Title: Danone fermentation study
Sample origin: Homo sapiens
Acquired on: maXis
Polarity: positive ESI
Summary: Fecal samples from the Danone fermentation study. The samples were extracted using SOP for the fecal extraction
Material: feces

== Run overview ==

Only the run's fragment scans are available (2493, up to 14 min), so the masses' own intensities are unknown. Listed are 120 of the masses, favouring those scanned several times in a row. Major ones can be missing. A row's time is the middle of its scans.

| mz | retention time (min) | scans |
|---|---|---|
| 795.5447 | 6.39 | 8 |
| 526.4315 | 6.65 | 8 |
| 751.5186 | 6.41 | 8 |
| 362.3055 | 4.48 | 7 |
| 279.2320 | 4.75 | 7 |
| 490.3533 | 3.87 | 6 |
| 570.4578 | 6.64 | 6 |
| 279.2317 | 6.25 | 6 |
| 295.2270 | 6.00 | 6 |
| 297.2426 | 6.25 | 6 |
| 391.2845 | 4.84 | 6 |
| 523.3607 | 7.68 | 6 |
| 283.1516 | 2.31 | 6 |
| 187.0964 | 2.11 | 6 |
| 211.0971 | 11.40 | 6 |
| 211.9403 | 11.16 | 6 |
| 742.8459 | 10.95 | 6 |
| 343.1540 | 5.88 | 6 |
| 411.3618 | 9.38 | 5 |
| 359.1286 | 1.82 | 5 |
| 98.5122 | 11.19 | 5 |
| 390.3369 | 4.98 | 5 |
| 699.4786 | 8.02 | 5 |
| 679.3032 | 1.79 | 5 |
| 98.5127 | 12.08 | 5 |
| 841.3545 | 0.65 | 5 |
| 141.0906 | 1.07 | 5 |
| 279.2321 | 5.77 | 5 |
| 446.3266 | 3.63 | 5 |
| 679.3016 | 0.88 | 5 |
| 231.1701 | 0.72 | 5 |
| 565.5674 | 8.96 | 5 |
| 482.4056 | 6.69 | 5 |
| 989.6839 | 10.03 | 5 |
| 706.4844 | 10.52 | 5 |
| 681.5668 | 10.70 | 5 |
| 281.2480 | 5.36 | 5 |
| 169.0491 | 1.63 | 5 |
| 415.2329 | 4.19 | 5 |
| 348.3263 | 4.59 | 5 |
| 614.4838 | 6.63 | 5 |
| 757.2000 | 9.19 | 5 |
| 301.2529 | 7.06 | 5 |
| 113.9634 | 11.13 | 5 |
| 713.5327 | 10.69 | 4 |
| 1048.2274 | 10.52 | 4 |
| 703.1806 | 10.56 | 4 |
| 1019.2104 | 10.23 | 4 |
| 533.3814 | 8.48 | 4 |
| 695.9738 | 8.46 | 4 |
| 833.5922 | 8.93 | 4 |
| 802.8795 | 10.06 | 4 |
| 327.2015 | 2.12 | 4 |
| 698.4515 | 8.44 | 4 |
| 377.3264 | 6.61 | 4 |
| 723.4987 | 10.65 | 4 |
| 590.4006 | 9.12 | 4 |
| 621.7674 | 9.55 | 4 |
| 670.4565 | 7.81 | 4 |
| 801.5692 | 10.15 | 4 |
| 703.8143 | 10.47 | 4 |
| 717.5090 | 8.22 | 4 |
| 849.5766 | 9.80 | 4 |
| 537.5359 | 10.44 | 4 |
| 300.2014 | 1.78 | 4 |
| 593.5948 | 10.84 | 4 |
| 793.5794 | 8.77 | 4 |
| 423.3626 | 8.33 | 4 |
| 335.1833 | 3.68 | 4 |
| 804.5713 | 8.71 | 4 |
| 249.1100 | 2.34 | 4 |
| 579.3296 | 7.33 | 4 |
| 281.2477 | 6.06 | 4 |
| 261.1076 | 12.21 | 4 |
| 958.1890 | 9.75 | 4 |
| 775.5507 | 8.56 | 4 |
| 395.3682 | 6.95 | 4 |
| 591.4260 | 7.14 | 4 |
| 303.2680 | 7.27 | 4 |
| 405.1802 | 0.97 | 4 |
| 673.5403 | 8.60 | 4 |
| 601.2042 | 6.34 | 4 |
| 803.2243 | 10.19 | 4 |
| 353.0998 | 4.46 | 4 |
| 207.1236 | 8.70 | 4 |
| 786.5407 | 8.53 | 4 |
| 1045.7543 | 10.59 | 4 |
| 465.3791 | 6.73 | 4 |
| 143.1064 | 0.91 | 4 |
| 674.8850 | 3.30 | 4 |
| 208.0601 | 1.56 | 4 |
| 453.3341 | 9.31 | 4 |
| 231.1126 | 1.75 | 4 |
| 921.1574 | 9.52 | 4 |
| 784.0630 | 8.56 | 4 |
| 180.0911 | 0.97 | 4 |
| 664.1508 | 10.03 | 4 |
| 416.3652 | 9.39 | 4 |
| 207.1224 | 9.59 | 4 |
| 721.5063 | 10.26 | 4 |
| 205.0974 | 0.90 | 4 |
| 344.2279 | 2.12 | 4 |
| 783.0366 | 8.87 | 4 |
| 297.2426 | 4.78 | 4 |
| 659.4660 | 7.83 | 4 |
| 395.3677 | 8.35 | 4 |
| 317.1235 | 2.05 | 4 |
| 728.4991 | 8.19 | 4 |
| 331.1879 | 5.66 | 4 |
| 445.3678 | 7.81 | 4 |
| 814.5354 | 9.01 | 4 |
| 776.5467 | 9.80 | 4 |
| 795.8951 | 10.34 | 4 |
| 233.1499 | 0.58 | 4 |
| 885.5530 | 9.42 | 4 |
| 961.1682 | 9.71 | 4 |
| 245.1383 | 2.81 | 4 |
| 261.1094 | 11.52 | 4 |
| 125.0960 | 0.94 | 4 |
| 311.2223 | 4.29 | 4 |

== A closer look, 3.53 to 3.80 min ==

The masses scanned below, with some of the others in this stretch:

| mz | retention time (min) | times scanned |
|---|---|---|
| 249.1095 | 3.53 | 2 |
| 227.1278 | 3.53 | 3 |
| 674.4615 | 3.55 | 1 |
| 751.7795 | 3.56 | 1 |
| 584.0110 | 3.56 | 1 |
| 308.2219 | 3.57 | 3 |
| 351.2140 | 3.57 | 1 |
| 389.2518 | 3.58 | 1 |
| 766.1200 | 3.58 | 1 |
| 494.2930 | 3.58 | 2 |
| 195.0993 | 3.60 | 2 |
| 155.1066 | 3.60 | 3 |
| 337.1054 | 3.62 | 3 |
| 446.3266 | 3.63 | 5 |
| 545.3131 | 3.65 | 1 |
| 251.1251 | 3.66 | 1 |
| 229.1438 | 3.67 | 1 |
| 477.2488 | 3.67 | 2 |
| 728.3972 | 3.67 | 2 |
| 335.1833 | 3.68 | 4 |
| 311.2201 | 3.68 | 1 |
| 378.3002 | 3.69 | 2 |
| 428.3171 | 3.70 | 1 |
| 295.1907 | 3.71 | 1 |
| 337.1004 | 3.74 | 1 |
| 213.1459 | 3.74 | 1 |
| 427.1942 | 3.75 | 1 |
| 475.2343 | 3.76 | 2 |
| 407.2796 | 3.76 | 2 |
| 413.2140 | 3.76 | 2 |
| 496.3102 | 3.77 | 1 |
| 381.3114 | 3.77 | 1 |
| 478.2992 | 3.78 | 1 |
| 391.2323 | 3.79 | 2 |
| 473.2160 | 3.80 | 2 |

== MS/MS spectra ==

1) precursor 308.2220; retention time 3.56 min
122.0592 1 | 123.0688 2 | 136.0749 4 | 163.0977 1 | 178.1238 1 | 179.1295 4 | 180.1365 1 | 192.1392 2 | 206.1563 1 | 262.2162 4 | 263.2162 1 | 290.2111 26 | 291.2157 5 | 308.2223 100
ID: Likely formula C18H29NO3 ([M+H]+, ion C18H30NO3+). (p = 1.00). Likely class: Pyridines and derivatives.
Fragment ions:
  308.2223: C18H30NO3+ (precursor)
  290.2111: C18H28NO2+ (H2O lost)
  262.2162: C17H28NO+ (CH2O2 lost)
  179.1295: C11H17NO+•
  136.0749: C8H10NO+
  122.0592: C7H8NO+

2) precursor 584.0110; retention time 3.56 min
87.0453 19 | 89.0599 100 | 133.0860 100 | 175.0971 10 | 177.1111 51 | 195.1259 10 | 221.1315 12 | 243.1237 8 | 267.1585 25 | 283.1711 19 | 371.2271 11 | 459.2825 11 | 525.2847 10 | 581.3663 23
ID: Small ions: 133.0860 C6H13O3+, 89.0599 C4H9O2+. Possible markers: 133.0860 (polyethylene glycol unit), 89.0599 (polyethylene glycol unit).

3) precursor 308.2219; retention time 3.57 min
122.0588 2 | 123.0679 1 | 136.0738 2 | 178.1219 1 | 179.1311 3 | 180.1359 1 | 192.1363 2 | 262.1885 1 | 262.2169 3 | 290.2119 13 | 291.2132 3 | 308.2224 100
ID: Likely formula C18H29NO3 ([M+H]+, ion C18H30NO3+). This scan alone may not settle the call. (p = 0.76).
Chance of each structure for C18H29NO3 [M+H]+:
  O=C(O)CC1(CN2CC3(CCCCC3)CC2=O)CCCCC1 0.34
  other 0.66
Fragment ions:
  308.2224: C18H30NO3+ (precursor)
  290.2119: C18H28NO2+ (H2O lost)
  262.2169: C17H28NO+ (CH2O2 lost)
  179.1311: C11H17NO+•
  178.1219: C11H16NO+

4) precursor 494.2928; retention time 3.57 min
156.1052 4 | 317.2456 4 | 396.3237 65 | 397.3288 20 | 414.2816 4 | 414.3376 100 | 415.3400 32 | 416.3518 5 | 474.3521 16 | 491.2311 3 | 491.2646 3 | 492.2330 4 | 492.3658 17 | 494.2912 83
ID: Composition C27H44NO5S+; not identified further.

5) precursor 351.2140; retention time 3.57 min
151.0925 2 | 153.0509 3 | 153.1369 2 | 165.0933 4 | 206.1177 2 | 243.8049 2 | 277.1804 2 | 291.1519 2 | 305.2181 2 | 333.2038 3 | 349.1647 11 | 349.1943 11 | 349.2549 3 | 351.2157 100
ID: Neutral losses: H2O to 333.2038.

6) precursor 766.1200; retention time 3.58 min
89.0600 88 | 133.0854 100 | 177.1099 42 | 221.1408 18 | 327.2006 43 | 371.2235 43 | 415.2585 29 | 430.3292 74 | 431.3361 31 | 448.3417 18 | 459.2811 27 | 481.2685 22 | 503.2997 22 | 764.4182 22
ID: Small ions: 133.0854 C6H13O3+, 89.0600 C4H9O2+. Possible markers: 133.0854 (polyethylene glycol unit), 89.0600 (polyethylene glycol unit).

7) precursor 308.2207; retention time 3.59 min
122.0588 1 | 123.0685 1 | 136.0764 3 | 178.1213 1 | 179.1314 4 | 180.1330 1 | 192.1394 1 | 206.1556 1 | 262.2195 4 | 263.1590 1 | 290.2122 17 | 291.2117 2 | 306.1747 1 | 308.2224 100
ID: Composition C18H30NO3+; not identified further. This scan alone may not settle the call.

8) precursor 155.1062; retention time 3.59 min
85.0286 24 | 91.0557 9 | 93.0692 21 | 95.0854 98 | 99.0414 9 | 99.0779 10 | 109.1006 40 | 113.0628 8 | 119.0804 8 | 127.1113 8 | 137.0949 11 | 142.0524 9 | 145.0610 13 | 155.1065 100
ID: Likely formula C9H14O2 ([M+H]+, ion C9H15O2+). (p = 0.92). Likely class: Lactones. This scan alone may not settle the call.
Chance of each structure for C9H14O2 [M+H]+:
  Octahydrocoumarin, trans-(-)-, O=C1CCC2CCCCC2O1 0.30
  5-pent-1-enyloxolan-2-one, CCCC=CC1CCC(=O)O1 0.16
  5-(3-methylbut-1-enyl)oxolan-2-one, CC(C)C=CC1CCC(=O)O1 0.04
  5-(2,2-dimethylcyclopropyl)oxolan-2-one, CC1(C)CC1C1CCC(=O)O1 0.03
  other 0.47
Fragment ions:
  155.1065: C9H15O2+ (precursor)
  137.0949: C9H13O+ (H2O lost)
  127.1113: C8H15O+ (CO lost)
  109.1006: C8H13+ (CH2O2 lost)
  95.0854: C7H11+ (C2H4O2 lost)
  93.0692: C7H9+ (C2H6O2 lost)
  85.0286: C4H5O2+ (C5H10 lost)

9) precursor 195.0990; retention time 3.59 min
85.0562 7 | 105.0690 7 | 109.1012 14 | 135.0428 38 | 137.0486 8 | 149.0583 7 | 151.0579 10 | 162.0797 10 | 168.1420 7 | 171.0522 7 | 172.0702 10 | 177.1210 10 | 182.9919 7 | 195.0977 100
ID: Best ion formula, uncertain: C9H16NaO3+. This scan alone may not settle the call.

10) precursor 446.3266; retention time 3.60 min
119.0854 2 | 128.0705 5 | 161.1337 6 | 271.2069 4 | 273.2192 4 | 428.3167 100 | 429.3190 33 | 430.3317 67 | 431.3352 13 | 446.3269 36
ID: Composition C27H44NO4+; not identified further.

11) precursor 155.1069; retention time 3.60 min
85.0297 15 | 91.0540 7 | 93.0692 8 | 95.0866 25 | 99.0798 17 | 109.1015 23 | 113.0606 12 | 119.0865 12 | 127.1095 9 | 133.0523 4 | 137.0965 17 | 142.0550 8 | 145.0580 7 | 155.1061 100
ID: Composition C9H15O2+; not identified further. This scan alone may not settle the call.

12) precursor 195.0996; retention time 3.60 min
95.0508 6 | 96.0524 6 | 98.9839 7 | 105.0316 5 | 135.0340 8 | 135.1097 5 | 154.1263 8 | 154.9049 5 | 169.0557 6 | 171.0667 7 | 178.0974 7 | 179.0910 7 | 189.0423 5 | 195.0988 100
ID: Best ion formula, uncertain: C9H16NaO3+. This scan alone may not settle the call.

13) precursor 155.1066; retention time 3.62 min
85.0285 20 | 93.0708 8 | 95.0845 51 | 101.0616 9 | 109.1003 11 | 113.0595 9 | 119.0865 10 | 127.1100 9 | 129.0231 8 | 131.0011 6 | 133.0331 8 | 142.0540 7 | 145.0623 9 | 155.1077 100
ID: Likely formula C9H14O2 ([M+H]+, ion C9H15O2+). (p = 0.76).
Chance of each structure for C9H14O2 [M+H]+:
  Godecke, O=C1CC2(CCCCC2)CO1 0.12
  Octahydrocoumarin, trans-(-)-, O=C1CCC2CCCCC2O1 0.11
  CC1CCC2CCC(=O)OC12 0.05
  other 0.72
Fragment ions:
  155.1077: C9H15O2+ (precursor)
  113.0595: C6H9O2+ (C3H6 lost)
  109.1003: C8H13+ (CH2O2 lost)
  95.0845: C7H11+ (C2H4O2 lost)
  85.0285: C4H5O2+ (C5H10 lost)

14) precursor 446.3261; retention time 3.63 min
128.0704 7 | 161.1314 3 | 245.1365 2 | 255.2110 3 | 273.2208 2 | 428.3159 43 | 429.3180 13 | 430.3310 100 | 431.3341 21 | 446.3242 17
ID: Composition C27H44NO4+; not identified further.

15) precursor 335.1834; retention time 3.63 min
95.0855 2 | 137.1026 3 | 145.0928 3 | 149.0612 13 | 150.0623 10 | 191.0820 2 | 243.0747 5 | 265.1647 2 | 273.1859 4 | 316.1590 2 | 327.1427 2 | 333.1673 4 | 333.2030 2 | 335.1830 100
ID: Small ions: 95.0855 C7H11+.

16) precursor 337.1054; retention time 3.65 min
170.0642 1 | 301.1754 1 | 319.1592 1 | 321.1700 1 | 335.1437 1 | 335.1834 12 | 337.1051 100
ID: Best ion formula, uncertain: C18H18NaO5+. May be an in-source fragment.

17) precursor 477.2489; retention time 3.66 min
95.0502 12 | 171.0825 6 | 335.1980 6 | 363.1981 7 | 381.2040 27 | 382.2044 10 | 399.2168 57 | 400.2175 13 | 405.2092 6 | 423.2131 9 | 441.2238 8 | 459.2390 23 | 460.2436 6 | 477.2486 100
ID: Best ion formula, uncertain: C26H37O8+. This scan alone may not settle the call.

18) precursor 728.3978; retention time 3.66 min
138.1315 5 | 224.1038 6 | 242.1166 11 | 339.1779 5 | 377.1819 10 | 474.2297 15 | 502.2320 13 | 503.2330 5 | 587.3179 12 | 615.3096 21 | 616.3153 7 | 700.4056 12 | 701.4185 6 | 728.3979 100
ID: Best ion formula, uncertain: C36H54N7O9+. (p = 0.83). Likely class: Carboxylic acids and derivatives.
Chance of each structure for C36H53N7O9 [M+H]+:
  CC(C)CC1NC(=O)C(Cc2ccc(O)cc2)NC(=O)CNC(=O)C(CO)NC(=O)C2CCCN2C(=O)C2CCCN2C(=O)C(CC(C)C)NC1=O 0.14
  other 0.86
Fragment ions:
  728.3979: C36H54N7O9+ (precursor)
  587.3179: C29H43N6O7+
  474.2297: C18H32N7O8+
  377.1819: C18H25N4O5+
  242.1166: C15H16NO2+
  224.1038: C12H16O4+•

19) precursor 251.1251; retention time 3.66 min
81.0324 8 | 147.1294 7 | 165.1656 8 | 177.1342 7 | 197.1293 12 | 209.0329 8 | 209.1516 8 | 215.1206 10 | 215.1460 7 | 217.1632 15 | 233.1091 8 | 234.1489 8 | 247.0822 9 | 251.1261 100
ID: Best ion formula, uncertain: C12H20NaO4+. This scan alone may not settle the call.

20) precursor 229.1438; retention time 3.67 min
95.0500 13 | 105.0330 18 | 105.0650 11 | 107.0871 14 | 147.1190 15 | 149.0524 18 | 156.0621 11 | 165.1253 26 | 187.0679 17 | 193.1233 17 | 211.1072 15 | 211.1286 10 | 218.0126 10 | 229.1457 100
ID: Neutral losses: 2 H2O to 193.1233.

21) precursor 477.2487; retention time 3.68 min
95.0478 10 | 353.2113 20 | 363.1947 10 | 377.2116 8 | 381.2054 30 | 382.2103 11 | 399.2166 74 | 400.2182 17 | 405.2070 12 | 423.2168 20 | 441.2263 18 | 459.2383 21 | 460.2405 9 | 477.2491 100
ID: Likely formula C26H36O8 ([M+H]+, ion C26H37O8+). (p = 0.82).
Fragment ions:
  477.2491: C26H37O8+ (precursor)
  459.2383: C26H35O7+ (H2O lost)
  441.2263: C26H33O6+ (2 H2O lost)
  423.2168: C26H31O5+ (3 H2O lost)
  399.2166: C24H31O5+ (C2H6O3 lost)
  381.2054: C24H29O4+
  377.2116: C25H29O3+
  363.1947: C24H27O3+
  353.2113: C23H29O3+

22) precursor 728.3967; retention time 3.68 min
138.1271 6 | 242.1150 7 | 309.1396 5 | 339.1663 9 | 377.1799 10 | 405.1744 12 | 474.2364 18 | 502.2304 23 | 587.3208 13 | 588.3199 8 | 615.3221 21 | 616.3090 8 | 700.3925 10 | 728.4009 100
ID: Small ions: 138.1271 C9H16N+.

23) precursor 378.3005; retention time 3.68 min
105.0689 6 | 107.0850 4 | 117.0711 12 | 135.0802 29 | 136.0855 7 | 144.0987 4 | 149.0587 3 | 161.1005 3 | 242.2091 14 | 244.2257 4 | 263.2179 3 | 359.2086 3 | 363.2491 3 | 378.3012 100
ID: Best ion formula, uncertain: C23H40NO3+. (p = 0.89).
Fragment ions:
  378.3012: C23H40NO3+ (precursor)
  244.2257: C14H30NO2+
  149.0587: C9H9O2+
  135.0802: C9H11O+
  107.0850: C8H11+
  105.0689: C8H9+

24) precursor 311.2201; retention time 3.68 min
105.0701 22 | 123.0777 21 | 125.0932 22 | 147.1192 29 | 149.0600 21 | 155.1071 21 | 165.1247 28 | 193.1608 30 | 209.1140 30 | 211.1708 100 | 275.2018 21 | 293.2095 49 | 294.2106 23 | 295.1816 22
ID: Neutral losses: H2O to 293.2095. Small ions: 105.0701 C8H9+.

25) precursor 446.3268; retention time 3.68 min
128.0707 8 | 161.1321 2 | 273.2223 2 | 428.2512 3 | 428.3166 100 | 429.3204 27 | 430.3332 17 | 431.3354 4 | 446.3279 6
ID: Composition C27H44NO4+; not identified further. This scan alone may not settle the call. (p = 0.97).
Fragment ions:
  446.3279: C27H44NO4+ (precursor)
  428.3166: C27H42NO3+ (H2O lost)
  128.0707: C6H10NO2+

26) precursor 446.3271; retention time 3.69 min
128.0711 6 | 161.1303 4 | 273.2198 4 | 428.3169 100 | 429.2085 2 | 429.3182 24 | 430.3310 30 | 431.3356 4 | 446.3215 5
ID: Composition C27H44NO4+; not identified further.

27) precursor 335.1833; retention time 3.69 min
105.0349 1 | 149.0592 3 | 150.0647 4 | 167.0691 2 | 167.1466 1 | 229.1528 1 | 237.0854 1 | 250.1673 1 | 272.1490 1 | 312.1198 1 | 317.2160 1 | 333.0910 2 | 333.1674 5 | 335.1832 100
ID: Best ion formula, uncertain: C17H28NaO5+. This ion alone may not settle the call.

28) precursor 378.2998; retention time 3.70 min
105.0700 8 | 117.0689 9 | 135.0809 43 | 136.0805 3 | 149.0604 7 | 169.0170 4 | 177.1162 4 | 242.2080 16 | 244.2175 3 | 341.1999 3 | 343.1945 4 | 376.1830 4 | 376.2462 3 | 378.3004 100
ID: Best ion formula, uncertain: C23H40NO3+. (p = 0.90).
Fragment ions:
  378.3004: C23H40NO3+ (precursor)
  149.0604: C9H9O2+
  135.0809: C9H11O+
  117.0689: C9H9+
  105.0700: C8H9+

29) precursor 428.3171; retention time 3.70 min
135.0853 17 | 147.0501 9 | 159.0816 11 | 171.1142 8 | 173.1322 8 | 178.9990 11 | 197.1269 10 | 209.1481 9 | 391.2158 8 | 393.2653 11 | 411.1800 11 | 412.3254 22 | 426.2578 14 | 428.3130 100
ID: Best ion formula, uncertain: C27H42NO3+. This scan alone may not settle the call.

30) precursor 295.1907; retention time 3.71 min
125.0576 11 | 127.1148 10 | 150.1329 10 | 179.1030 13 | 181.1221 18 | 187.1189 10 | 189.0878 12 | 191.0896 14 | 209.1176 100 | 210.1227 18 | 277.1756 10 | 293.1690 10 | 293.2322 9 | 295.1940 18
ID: Best ion formula, uncertain: C17H27O4+. (p = 0.84).
Fragment ions:
  209.1176: C12H17O3+ (C5H10O lost)
  181.1221: C11H17O2+

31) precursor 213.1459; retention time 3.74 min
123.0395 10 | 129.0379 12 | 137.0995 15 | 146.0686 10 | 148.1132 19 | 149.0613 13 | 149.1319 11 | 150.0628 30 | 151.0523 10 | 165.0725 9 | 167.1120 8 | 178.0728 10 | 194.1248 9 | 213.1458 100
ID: Unassigned.

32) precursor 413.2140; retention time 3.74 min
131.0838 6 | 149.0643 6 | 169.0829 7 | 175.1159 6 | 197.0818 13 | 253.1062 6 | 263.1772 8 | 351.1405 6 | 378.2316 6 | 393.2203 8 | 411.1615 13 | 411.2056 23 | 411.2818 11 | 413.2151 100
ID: Unassigned.

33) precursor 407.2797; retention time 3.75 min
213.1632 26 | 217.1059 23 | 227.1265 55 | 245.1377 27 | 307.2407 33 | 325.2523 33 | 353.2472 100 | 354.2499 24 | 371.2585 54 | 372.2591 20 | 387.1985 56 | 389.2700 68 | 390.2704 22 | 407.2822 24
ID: Likely formula C24H38O5 ([M+H]+, ion C24H39O5+). (p = 0.77).
Fragment ions:
  407.2822: C24H39O5+ (precursor)
  371.2585: C24H35O3+ (2 H2O lost)
  353.2472: C24H33O2+ (3 H2O lost)
  325.2523: C23H33O+
  307.2407: C23H31+
  245.1377: C12H21O5+
  227.1265: C12H19O4+
  217.1059: C10H17O5+
  213.1632: C16H21+

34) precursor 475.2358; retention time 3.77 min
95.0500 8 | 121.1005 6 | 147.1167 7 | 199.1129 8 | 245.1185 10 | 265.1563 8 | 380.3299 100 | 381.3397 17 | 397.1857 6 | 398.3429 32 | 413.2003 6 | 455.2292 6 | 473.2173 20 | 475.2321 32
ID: Small ions: 147.1167 C11H15+, 121.1005 C9H13+.

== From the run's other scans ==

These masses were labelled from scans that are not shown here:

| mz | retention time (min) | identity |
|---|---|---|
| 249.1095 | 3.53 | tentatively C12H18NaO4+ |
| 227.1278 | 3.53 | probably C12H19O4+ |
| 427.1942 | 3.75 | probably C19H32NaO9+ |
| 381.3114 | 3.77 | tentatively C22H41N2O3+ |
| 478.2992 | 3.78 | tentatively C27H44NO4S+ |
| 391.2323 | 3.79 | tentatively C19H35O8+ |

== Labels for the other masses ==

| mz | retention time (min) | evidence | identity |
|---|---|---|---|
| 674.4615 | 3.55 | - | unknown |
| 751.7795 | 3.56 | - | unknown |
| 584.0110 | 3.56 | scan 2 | unknown |
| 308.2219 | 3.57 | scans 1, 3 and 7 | probably C18H29NO3 [M+H]+ |
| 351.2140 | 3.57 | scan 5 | unknown |
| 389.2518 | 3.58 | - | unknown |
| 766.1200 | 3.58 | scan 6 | unknown |
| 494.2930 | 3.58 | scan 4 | probably C27H44NO5S+ |
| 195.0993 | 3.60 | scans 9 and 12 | tentatively C9H16NaO3+ |
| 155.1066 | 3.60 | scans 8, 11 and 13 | probably C9H14O2 [M+H]+ |
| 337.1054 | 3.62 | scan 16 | tentatively C18H18NaO5+ |
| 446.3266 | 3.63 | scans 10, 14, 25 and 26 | probably C27H44NO4+ |
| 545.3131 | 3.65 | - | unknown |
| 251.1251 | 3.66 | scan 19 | tentatively C12H20NaO4+ |
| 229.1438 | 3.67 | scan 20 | unknown |
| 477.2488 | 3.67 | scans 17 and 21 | probably C26H36O8 [M+H]+ |
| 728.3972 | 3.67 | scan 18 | tentatively C36H54N7O9+ |
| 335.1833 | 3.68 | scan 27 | tentatively C17H28NaO5+ |
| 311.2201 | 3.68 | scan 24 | unknown |
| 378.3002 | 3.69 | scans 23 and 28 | tentatively C23H40NO3+ |
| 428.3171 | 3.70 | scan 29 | tentatively C27H42NO3+ |
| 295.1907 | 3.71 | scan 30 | tentatively C17H27O4+ |
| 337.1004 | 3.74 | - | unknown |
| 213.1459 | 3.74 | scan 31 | unknown |
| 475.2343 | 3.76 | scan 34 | unknown |
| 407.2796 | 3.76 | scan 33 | probably C24H38O5 [M+H]+ |
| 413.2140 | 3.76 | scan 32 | unknown |
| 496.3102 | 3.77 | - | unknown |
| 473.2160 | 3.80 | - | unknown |